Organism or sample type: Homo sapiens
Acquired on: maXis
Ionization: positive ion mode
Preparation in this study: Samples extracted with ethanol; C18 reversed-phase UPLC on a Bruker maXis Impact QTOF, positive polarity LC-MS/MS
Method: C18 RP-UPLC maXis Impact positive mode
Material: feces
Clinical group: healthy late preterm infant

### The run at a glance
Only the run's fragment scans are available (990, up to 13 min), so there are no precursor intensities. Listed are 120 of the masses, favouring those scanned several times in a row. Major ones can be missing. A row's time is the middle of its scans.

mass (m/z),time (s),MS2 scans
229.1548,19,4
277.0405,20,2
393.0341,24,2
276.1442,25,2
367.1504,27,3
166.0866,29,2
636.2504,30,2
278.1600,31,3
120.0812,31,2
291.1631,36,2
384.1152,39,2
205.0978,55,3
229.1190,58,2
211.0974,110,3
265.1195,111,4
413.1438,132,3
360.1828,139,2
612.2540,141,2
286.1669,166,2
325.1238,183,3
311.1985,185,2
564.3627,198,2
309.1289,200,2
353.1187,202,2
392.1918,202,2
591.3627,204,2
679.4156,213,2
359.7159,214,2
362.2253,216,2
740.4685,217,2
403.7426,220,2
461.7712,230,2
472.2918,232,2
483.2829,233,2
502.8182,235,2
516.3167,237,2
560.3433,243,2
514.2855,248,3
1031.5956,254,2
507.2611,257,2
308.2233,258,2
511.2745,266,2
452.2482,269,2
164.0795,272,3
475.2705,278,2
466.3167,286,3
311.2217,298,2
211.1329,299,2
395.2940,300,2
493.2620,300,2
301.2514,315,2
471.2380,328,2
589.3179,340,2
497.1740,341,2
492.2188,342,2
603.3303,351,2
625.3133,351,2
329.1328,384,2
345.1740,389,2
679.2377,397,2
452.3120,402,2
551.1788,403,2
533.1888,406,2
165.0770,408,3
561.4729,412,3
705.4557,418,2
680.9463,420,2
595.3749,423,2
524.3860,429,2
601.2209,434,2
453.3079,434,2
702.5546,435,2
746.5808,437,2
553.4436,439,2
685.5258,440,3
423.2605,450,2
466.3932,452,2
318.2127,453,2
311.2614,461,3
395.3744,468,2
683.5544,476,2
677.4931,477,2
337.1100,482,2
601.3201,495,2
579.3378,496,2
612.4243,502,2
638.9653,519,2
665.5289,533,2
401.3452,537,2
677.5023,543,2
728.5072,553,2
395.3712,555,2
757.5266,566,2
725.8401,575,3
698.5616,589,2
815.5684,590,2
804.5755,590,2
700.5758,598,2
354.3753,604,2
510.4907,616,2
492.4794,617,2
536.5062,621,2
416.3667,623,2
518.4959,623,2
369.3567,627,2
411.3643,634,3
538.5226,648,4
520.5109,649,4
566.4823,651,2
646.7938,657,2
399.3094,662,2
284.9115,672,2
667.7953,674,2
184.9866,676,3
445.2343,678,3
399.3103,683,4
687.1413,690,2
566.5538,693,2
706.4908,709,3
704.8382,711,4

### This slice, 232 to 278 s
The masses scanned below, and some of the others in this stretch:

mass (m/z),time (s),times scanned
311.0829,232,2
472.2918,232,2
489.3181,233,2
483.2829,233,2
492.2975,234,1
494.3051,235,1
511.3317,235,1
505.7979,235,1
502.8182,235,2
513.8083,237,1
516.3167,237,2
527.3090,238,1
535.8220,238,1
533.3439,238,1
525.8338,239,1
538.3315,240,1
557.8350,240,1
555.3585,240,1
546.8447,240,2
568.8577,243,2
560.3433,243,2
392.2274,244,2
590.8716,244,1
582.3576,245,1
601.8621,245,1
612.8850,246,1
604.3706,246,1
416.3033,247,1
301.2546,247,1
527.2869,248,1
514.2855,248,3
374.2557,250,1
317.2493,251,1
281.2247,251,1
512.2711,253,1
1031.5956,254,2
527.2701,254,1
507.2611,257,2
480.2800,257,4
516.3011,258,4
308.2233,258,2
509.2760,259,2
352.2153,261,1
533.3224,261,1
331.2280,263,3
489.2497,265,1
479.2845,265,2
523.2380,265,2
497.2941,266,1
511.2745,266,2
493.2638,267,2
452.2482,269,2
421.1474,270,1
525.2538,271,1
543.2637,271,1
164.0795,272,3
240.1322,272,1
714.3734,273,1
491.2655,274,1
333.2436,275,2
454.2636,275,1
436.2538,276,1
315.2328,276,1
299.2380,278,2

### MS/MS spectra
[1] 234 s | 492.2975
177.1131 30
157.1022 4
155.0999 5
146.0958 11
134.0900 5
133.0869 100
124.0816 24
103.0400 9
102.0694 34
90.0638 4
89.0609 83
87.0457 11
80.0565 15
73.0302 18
Small ions: 89.0609 C4H9O2+, 87.0457 C4H7O2+, 73.0302 C3H5O2+. Commonly read as 89.0609 (polyethylene glycol unit), though other structures fit.

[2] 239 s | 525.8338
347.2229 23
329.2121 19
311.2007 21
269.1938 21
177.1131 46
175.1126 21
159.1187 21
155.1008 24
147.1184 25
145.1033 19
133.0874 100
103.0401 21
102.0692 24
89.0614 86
Small ions: 89.0614 C4H9O2+. Commonly read as 89.0614 (polyethylene glycol unit), though other structures fit.

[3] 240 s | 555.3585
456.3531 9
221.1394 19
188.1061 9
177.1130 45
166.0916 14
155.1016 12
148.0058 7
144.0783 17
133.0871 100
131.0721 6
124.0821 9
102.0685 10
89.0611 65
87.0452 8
Small ions: 89.0611 C4H9O2+, 87.0452 C4H7O2+. Commonly read as 89.0611 (polyethylene glycol unit), though other structures fit.

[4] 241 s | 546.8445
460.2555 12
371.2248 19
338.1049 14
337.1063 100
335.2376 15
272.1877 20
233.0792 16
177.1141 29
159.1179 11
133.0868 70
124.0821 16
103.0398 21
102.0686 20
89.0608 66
Small ions: 89.0608 C4H9O2+. Commonly read as 89.0608 (polyethylene glycol unit), though other structures fit.

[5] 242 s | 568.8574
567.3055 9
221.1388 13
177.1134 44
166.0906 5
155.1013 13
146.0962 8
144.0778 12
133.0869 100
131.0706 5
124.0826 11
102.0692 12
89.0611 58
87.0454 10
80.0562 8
Small ions: 89.0611 C4H9O2+, 87.0454 C4H7O2+. Commonly read as 89.0611 (polyethylene glycol unit), though other structures fit.

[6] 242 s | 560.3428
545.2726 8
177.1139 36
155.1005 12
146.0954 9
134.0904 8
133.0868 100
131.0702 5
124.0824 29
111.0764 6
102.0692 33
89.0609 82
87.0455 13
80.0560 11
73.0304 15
Small ions: 89.0609 C4H9O2+, 87.0455 C4H7O2+, 73.0304 C3H5O2+. Commonly read as 89.0609 (polyethylene glycol unit), though other structures fit.

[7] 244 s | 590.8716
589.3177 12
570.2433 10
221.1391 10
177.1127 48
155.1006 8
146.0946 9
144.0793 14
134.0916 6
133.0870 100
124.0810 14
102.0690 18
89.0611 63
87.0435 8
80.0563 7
Small ions: 89.0611 C4H9O2+, 87.0435 C4H7O2+. Commonly read as 89.0611 (polyethylene glycol unit), though other structures fit.

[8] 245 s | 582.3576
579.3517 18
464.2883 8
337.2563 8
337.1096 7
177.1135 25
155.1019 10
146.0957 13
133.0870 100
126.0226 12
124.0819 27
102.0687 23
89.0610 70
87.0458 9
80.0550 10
Best ion formula, uncertain: C38H48NO4+. Another ion of the same compound would help confirm this.
Annotated peaks: 87.0458 C4H7O2+; 146.0957 C10H12N+; 337.2563 C24H33O+

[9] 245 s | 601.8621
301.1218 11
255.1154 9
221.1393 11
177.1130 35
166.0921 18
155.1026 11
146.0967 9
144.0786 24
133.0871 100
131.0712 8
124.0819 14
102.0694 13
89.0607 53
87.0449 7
Small ions: 89.0607 C4H9O2+, 87.0449 C4H7O2+. Commonly read as 89.0607 (polyethylene glycol unit), though other structures fit.

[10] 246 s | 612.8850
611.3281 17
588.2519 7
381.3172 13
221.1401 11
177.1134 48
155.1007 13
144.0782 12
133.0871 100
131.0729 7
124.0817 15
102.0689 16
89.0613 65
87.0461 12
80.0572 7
Small ions: 89.0613 C4H9O2+, 87.0461 C4H7O2+. Commonly read as 89.0613 (polyethylene glycol unit), though other structures fit.

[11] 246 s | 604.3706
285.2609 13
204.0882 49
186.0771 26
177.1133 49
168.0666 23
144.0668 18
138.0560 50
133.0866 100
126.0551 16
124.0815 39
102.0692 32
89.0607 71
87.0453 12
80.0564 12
Small ions: 89.0607 C4H9O2+, 87.0453 C4H7O2+. Commonly read as 89.0607 (polyethylene glycol unit), though other structures fit.

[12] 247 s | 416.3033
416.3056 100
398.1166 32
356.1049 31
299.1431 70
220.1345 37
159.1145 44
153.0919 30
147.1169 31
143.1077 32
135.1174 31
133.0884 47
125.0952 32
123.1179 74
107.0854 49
C22H42NO6+; most likely C22H41NO6 as [M+H]+. No structure assigned. This scan alone may not settle the call.
Annotated peaks: 107.0854 C8H11+; 123.1179 C9H15+; 125.0952 C8H13O+; 135.1174 C10H15+; 143.1077 C8H15O2+; 147.1169 C11H15+; 153.0919 C9H13O2+; 220.1345 C13H18NO2+; 416.3056 precursor

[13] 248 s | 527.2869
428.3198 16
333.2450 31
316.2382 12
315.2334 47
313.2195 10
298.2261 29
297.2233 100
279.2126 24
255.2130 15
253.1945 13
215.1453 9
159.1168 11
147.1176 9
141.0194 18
Best ion formula, uncertain: C27H43O10+.
Annotated peaks: 141.0194 C6H5O4+; 147.1176 C11H15+; 159.1168 C12H15+; 215.1453 C15H19O+; 253.1945 C19H25+; 255.2130 C19H27+; 279.2126 C21H27+; 297.2233 C21H29O+; 313.2195 C21H29O2+; 315.2334 C21H31O2+; 333.2450 C21H33O3+

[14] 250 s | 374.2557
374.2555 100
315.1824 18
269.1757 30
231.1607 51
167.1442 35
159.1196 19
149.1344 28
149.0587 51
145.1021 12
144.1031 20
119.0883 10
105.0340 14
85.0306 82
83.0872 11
Tentatively the lipid CAR 12:1;O2 (C19H35NO6, [M+H]+).
Annotated peaks: 83.0872 C6H11+; 85.0306 C4H5O2+; 105.0340 C7H5O+; 144.1031 C7H14NO2+; 145.1021 C11H13+; 149.0587 C9H9O2+; 149.1344 C11H17+; 167.1442 C11H19O+; 231.1607 C12H23O4+; 269.1757 C15H25O4+; 315.1824 C16H27O6+; 374.2555 precursor

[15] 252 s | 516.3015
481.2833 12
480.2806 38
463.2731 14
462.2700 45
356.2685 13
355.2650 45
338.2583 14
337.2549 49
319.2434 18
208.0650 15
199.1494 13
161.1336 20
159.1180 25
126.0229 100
Putatively taurohyocholic acid (C26H45NO7S, [M+H]+): CC(CCC(=O)NCCS(=O)(=O)O)C1CCC2C3C(O)C(O)C4CC(O)CCC4(C)C3CCC12C. Class: Steroids and steroid derivatives.
Annotated peaks: 126.0229 C2H8NO3S+; 159.1180 C12H15+; 161.1336 C12H17+; 199.1494 C15H19+; 208.0650 C7H14NO4S+ from *C(C)CCC(=O)NCCS(=O)(=O)O; 462.2700 C26H40NO4S+; 480.2806 C26H42NO5S+

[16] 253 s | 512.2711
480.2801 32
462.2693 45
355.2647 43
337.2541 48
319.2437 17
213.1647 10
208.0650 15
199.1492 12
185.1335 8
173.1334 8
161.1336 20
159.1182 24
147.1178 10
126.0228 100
Composition C26H42NO7S+; not identified further. Class: Steroids and steroid derivatives. This scan alone may not settle the call.
Annotated peaks: 126.0228 C2H8NO3S+; 147.1178 C11H15+; 159.1182 C12H15+; 161.1336 C12H17+; 173.1334 C13H17+; 185.1335 C14H17+; 199.1492 C15H19+; 208.0650 C7H14NO4S+; 213.1647 C16H21+

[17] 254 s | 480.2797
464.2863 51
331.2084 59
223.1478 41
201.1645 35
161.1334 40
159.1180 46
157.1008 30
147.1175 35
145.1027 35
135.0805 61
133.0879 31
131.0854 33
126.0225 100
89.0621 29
Appears at about the same time as scan 15, and the two masses fit one molecule, C26H45NO7S, as [M+H]+ there and [M+H-2H2O]+ here. So this ion is probably C26H42NO5S+.
Annotated peaks: 126.0225 C2H8NO3S+; 131.0854 C10H11+; 135.0805 C9H11O+; 145.1027 C11H13+; 147.1175 C11H15+; 157.1008 C12H13+; 159.1180 C12H15+; 161.1334 C12H17+; 201.1645 C15H21+; 223.1478 C17H19+

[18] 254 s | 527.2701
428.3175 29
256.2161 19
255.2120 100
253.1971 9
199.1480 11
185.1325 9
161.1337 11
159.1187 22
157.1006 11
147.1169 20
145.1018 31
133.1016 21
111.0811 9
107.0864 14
Unknown.

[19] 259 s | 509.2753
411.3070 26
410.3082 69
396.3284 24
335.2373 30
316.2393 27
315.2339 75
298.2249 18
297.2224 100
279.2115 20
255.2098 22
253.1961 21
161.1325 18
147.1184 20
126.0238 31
Composition C27H41O9+; not identified further. This scan alone may not settle the call.
Annotated peaks: 147.1184 C11H15+; 161.1325 C12H17+; 253.1961 C19H25+; 255.2098 C19H27+; 279.2115 C21H27+; 297.2224 C21H29O+; 315.2339 C21H31O2+; 335.2373 C24H31O+

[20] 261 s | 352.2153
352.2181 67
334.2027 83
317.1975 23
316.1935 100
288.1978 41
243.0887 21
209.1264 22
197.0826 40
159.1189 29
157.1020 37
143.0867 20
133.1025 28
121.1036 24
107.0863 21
Best ion formula, uncertain: C19H30NO5+.
Annotated peaks: 107.0863 C8H11+; 121.1036 C9H13+; 133.1025 C10H13+; 143.0867 C11H11+; 157.1020 C12H13+; 159.1189 C12H15+; 197.0826 C10H13O4+; 288.1978 C18H26NO2+; 316.1935 C19H26NO3+; 334.2027 C19H28NO4+

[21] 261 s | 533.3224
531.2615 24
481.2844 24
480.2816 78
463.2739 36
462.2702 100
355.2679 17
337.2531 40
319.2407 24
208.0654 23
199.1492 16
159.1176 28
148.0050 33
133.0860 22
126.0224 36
Best ion formula, uncertain: C26H49N2O7S+. Class: Steroids and steroid derivatives.
Annotated peaks: 126.0224 C2H8NO3S+; 159.1176 C12H15+; 199.1492 C15H19+; 208.0654 C7H14NO4S+; 462.2702 C26H40NO4S+; 480.2816 C26H42NO5S+
Structure candidates for C26H45NO7S [M+NH4]+, most likely first: taurohyocholic acid, CC(CCC(=O)NCCS(=O)(=O)O)C1CCC2C3C(O)C(O)C4CC(O)CCC4(C)C3CCC12C, p=0.09; Taurocholic acid, CC(CCC(=O)NCCS(=O)(=O)O)C1CCC2C3C(O)CC4CC(O)CCC4(C)C3CC(O)C12C, p=0.06; something else, p=0.85

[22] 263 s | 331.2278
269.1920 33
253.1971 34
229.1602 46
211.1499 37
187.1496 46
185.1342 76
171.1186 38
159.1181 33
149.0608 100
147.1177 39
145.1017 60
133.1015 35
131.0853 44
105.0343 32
Composition C21H31O3+; not identified further. This scan alone may not settle the call.
Annotated peaks: 105.0343 C7H5O+; 131.0853 C10H11+; 133.1015 C10H13+; 145.1017 C11H13+; 147.1177 C11H15+; 149.0608 C9H9O2+; 159.1181 C12H15+; 171.1186 C13H15+; 185.1342 C14H17+; 187.1496 C14H19+; 211.1499 C16H19+; 229.1602 C16H21O+; 253.1971 C19H25+; 269.1920 C19H25O+

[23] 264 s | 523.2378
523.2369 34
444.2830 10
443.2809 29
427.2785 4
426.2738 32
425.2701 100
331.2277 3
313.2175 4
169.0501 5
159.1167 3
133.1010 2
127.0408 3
Ranked ion formulas (unconfirmed): C27H41O6P2+, score 0.14. Precursor loses SO3 to 443.2809.

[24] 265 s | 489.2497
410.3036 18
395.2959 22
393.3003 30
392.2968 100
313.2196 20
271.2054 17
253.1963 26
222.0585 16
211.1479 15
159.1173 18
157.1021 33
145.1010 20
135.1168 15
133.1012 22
Composition C27H37O8+; not identified further. Another ion of the same compound would help confirm this.
Annotated peaks: 133.1012 C10H13+; 135.1168 C10H15+; 145.1010 C11H13+; 157.1021 C12H13+; 159.1173 C12H15+; 211.1479 C16H19+; 253.1963 C19H25+; 271.2054 C19H27O+; 313.2196 C21H29O2+

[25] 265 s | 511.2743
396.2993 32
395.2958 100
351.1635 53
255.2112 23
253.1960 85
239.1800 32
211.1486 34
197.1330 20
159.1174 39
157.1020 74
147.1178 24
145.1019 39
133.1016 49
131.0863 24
C27H43O7S+; most likely C27H42O7S as [M+H]+. No structure assigned. Class: Steroids and steroid derivatives.
Annotated peaks: 131.0863 C10H11+; 133.1016 C10H13+; 145.1019 C11H13+; 147.1178 C11H15+; 157.1020 C12H13+; 159.1174 C12H15+; 197.1330 C15H17+; 211.1486 C16H19+; 239.1800 C18H23+; 253.1960 C19H25+; 255.2112 C19H27+; 351.1635 C19H27O4S+; 395.2958 C24H43O2S+

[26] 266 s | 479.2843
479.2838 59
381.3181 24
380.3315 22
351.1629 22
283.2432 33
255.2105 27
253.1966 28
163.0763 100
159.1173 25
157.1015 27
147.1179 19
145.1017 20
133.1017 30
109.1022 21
Small ions: 109.1022 C8H13+.

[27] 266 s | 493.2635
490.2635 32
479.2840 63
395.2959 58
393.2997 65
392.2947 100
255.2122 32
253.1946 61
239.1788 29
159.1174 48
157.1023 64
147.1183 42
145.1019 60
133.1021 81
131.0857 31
Comes out with scan 25, and together they fit one molecule, C27H42O7S, as [M+H]+ there and [M+H-H2O]+ here. That would make the ion C27H41O6S+.
Annotated peaks: 131.0857 C10H11+; 133.1021 C10H13+; 145.1019 C11H13+; 147.1183 C11H15+; 157.1023 C12H13+; 159.1174 C12H15+; 239.1788 C18H23+; 253.1946 C19H25+; 255.2122 C19H27+; 393.2997 C24H41O4+; 395.2959 C27H39O2+

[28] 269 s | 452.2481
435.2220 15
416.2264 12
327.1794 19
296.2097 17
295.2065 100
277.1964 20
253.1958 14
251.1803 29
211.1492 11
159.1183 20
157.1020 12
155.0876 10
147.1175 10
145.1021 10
C24H38NO5S+; most likely C24H37NO5S as [M+H]+. No structure assigned.
Annotated peaks: 145.1021 C11H13+; 147.1175 C11H15+; 155.0876 C12H11+; 157.1020 C12H13+; 159.1183 C12H15+; 211.1492 C16H19+; 251.1803 C19H23+; 253.1958 C19H25+; 277.1964 C21H25+; 295.2065 C21H27O+; 327.1794 C21H27OS+; 416.2264 C24H34NO3S+; 435.2220 C24H35O5S+

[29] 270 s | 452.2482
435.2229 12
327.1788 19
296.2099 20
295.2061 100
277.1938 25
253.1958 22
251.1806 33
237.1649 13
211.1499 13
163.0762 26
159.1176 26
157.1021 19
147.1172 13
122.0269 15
C24H38NO5S+; most likely C24H37NO5S as [M+H]+. No structure assigned. Class: Steroids and steroid derivatives.
Annotated peaks: 122.0269 C3H8NO2S+; 147.1172 C11H15+; 157.1021 C12H13+; 159.1176 C12H15+; 163.0762 C10H11O2+; 211.1499 C16H19+; 237.1649 C18H21+; 251.1806 C19H23+; 253.1958 C19H25+; 277.1938 C21H25+; 295.2061 C21H27O+; 327.1788 C21H27OS+; 435.2229 C24H35O5S+

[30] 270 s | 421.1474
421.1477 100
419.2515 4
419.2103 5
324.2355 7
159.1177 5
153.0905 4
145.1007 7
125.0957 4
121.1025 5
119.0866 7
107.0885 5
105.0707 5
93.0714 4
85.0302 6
Best ion formula, uncertain: C19H26NaO9+. This scan alone may not settle the call.
Annotated peaks: 85.0302 C4H5O2+; 93.0714 C7H9+; 105.0707 C8H9+; 119.0866 C9H11+; 121.1025 C9H13+; 159.1177 C12H15+; 421.1477 precursor

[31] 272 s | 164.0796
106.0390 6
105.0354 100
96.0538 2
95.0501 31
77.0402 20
Composition C10H11O2+; not identified further. What was isolated is the M+1 isotope of that ion.

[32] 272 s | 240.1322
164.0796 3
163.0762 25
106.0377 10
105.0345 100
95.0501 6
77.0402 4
Ranked ion formulas (unconfirmed): C11H18N3O3+, score 0.11.

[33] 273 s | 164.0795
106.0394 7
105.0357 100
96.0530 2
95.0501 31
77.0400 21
C10H11O2+; most likely C10H10O2 as [M+H]+. No structure assigned. What was isolated is the M+1 isotope of that ion.

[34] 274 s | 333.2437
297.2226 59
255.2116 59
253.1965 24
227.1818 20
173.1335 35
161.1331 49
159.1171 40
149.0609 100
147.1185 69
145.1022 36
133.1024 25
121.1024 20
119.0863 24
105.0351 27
Best ion formula, uncertain: C21H33O3+.
Annotated peaks: 105.0351 C7H5O+; 119.0863 C9H11+; 121.1024 C9H13+; 133.1024 C10H13+; 145.1022 C11H13+; 147.1185 C11H15+; 149.0609 C9H9O2+; 159.1171 C12H15+; 161.1331 C12H17+; 173.1335 C13H17+; 227.1818 C17H23+; 253.1965 C19H25+; 255.2116 C19H27+; 297.2226 C21H29O+
Structure candidates for C21H32O3 [M+H]+, most likely first: 17alpha-hydroxypregnenolone, CC(=O)C1(O)CCC2C3CC=C4CC(O)CCC4(C)C3CCC21C, p=0.06; Alfaxalone, CC(=O)C1CCC2C3CCC4CC(O)CCC4(C)C3C(=O)CC12C, p=0.04; something else, p=0.90

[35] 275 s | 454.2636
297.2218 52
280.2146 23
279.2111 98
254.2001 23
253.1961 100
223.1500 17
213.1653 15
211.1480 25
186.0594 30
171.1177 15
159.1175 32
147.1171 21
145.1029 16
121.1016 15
C24H40NO5S+; most likely C24H39NO5S as [M+H]+. No structure assigned. Class: Steroids and steroid derivatives.
Annotated peaks: 121.1016 C9H13+; 145.1029 C11H13+; 147.1171 C11H15+; 159.1175 C12H15+; 171.1177 C13H15+; 186.0594 C8H12NO2S+; 211.1480 C16H19+; 213.1653 C16H21+; 253.1961 C19H25+; 279.2111 C21H27+; 297.2218 C21H29O+

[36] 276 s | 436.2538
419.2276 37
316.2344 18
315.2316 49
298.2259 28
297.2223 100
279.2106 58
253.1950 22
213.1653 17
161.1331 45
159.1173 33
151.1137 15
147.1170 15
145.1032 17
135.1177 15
Comes out with scan 35, and together they fit one molecule, C24H39NO5S, as [M+H]+ there and [M+H-H2O]+ here. So this ion is probably C24H38NO4S+.
Annotated peaks: 135.1177 C10H15+; 145.1032 C11H13+; 147.1170 C11H15+; 151.1137 C10H15O+; 159.1173 C12H15+; 161.1331 C12H17+; 213.1653 C16H21+; 253.1950 C19H25+; 279.2106 C21H27+; 297.2223 C21H29O+; 315.2316 C21H31O2+; 419.2276 C24H35O4S+
Structure candidates for C24H37NO4S [M+H]+, most likely first: CC(=O)C1C(SCC(N)C(=O)O)CC2C3CC=C4CC(O)CCC4(C)C3CCC21C, p=0.54; something else, p=0.46

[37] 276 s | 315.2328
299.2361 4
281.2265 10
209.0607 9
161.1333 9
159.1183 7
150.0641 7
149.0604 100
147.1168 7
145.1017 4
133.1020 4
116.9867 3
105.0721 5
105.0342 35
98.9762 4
Best ion formula, uncertain: C21H31O2+.
Annotated peaks: 105.0342 C7H5O+; 105.0721 C8H9+; 145.1017 C11H13+; 147.1168 C11H15+; 149.0604 C9H9O2+; 159.1183 C12H15+; 161.1333 C12H17+

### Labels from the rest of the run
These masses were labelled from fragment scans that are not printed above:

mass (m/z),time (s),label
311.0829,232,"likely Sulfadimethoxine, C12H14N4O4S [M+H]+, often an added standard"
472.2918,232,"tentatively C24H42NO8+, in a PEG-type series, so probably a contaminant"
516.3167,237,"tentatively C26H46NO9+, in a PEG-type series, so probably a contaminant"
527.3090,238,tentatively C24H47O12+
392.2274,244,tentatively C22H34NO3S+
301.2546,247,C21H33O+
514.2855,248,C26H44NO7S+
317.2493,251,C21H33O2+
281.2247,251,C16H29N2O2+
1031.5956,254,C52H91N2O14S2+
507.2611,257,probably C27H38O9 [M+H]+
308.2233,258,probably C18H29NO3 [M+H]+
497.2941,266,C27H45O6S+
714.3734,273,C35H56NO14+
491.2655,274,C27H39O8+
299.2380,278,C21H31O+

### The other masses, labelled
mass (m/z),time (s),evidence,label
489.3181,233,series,"probably a PEG-type polymer or detergent, in a series 44.026 Da apart in neutral mass"
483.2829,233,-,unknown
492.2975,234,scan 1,unknown
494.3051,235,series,"probably a PEG-type polymer or detergent, in a series 44.026 Da apart in neutral mass"
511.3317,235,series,"probably a PEG-type polymer or detergent, in a series 44.026 Da apart in neutral mass"
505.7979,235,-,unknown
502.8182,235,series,"probably a PEG-type polymer or detergent, in a series 44.026 Da apart in neutral mass"
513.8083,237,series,"probably a PEG-type polymer or detergent, in a series 44.026 Da apart in neutral mass"
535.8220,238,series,"probably a PEG-type polymer or detergent, in a series 44.026 Da apart in neutral mass"
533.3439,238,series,"probably a PEG-type polymer or detergent, in a series 44.026 Da apart in neutral mass"
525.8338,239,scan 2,unknown
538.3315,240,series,"probably a PEG-type polymer or detergent, in a series 44.026 Da apart in neutral mass"
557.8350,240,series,"probably a PEG-type polymer or detergent, in a series 44.026 Da apart in neutral mass"
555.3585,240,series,"probably a PEG-type polymer or detergent, in a series 44.026 Da apart in neutral mass"
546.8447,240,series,"probably a PEG-type polymer or detergent, in a series 44.026 Da apart in neutral mass"
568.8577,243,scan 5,unknown
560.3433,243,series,"probably a PEG-type polymer or detergent, in a series 44.026 Da apart in neutral mass"
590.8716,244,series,"probably a PEG-type polymer or detergent, in a series 44.026 Da apart in neutral mass"
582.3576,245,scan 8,"tentatively C38H48NO4+, in a PEG-type series, so probably a contaminant"
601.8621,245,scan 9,unknown
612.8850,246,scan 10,unknown
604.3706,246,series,"probably a PEG-type polymer or detergent, in a series 44.026 Da apart in neutral mass"
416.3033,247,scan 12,probably C22H41NO6 [M+H]+
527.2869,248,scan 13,tentatively C27H43O10+
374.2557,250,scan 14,"tentatively CAR 12:1;O2, C19H35NO6 [M+H]+"
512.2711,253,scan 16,probably C26H42NO7S+
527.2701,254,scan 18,unknown
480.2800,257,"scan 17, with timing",probably [M+H-2H2O]+ of the molecule that gives 516.3011 (putatively taurohyocholic acid)
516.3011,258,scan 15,"putatively taurohyocholic acid, C26H45NO7S [M+H]+"
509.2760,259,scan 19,probably C27H41O9+
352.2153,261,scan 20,tentatively C19H30NO5+
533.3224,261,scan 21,tentatively C26H49N2O7S+
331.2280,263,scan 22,probably C21H31O3+
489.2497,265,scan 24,probably C27H37O8+
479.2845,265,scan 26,unknown
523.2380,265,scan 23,unknown
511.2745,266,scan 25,probably C27H42O7S [M+H]+
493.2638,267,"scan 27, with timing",probably [M+H-H2O]+ of the molecule that gives 511.2745 (C27H42O7S)
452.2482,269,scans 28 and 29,probably C24H37NO5S [M+H]+
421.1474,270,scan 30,tentatively C19H26NaO9+
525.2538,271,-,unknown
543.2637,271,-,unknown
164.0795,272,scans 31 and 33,perhaps an isotope peak of C10H11O2+
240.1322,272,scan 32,unknown
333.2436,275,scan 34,tentatively C21H33O3+
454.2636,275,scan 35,probably C24H39NO5S [M+H]+
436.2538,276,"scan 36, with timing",probably [M+H-H2O]+ of the molecule that gives 454.2636 (C24H39NO5S)
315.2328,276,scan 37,tentatively C21H31O2+

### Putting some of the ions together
- At 258 s, 2 masses probably come from one molecule, putatively taurohyocholic acid (C26H45NO7S): 516.3011 [M+H]+ and 480.2800 [M+H-2H2O]+.
- At 266 s, 2 masses probably come from one molecule, C27H42O7S: 511.2745 [M+H]+ and 493.2638 [M+H-H2O]+.
- At 275 s, 2 masses probably come from one molecule, C24H39NO5S: 454.2636 [M+H]+ and 436.2538 [M+H-H2O]+.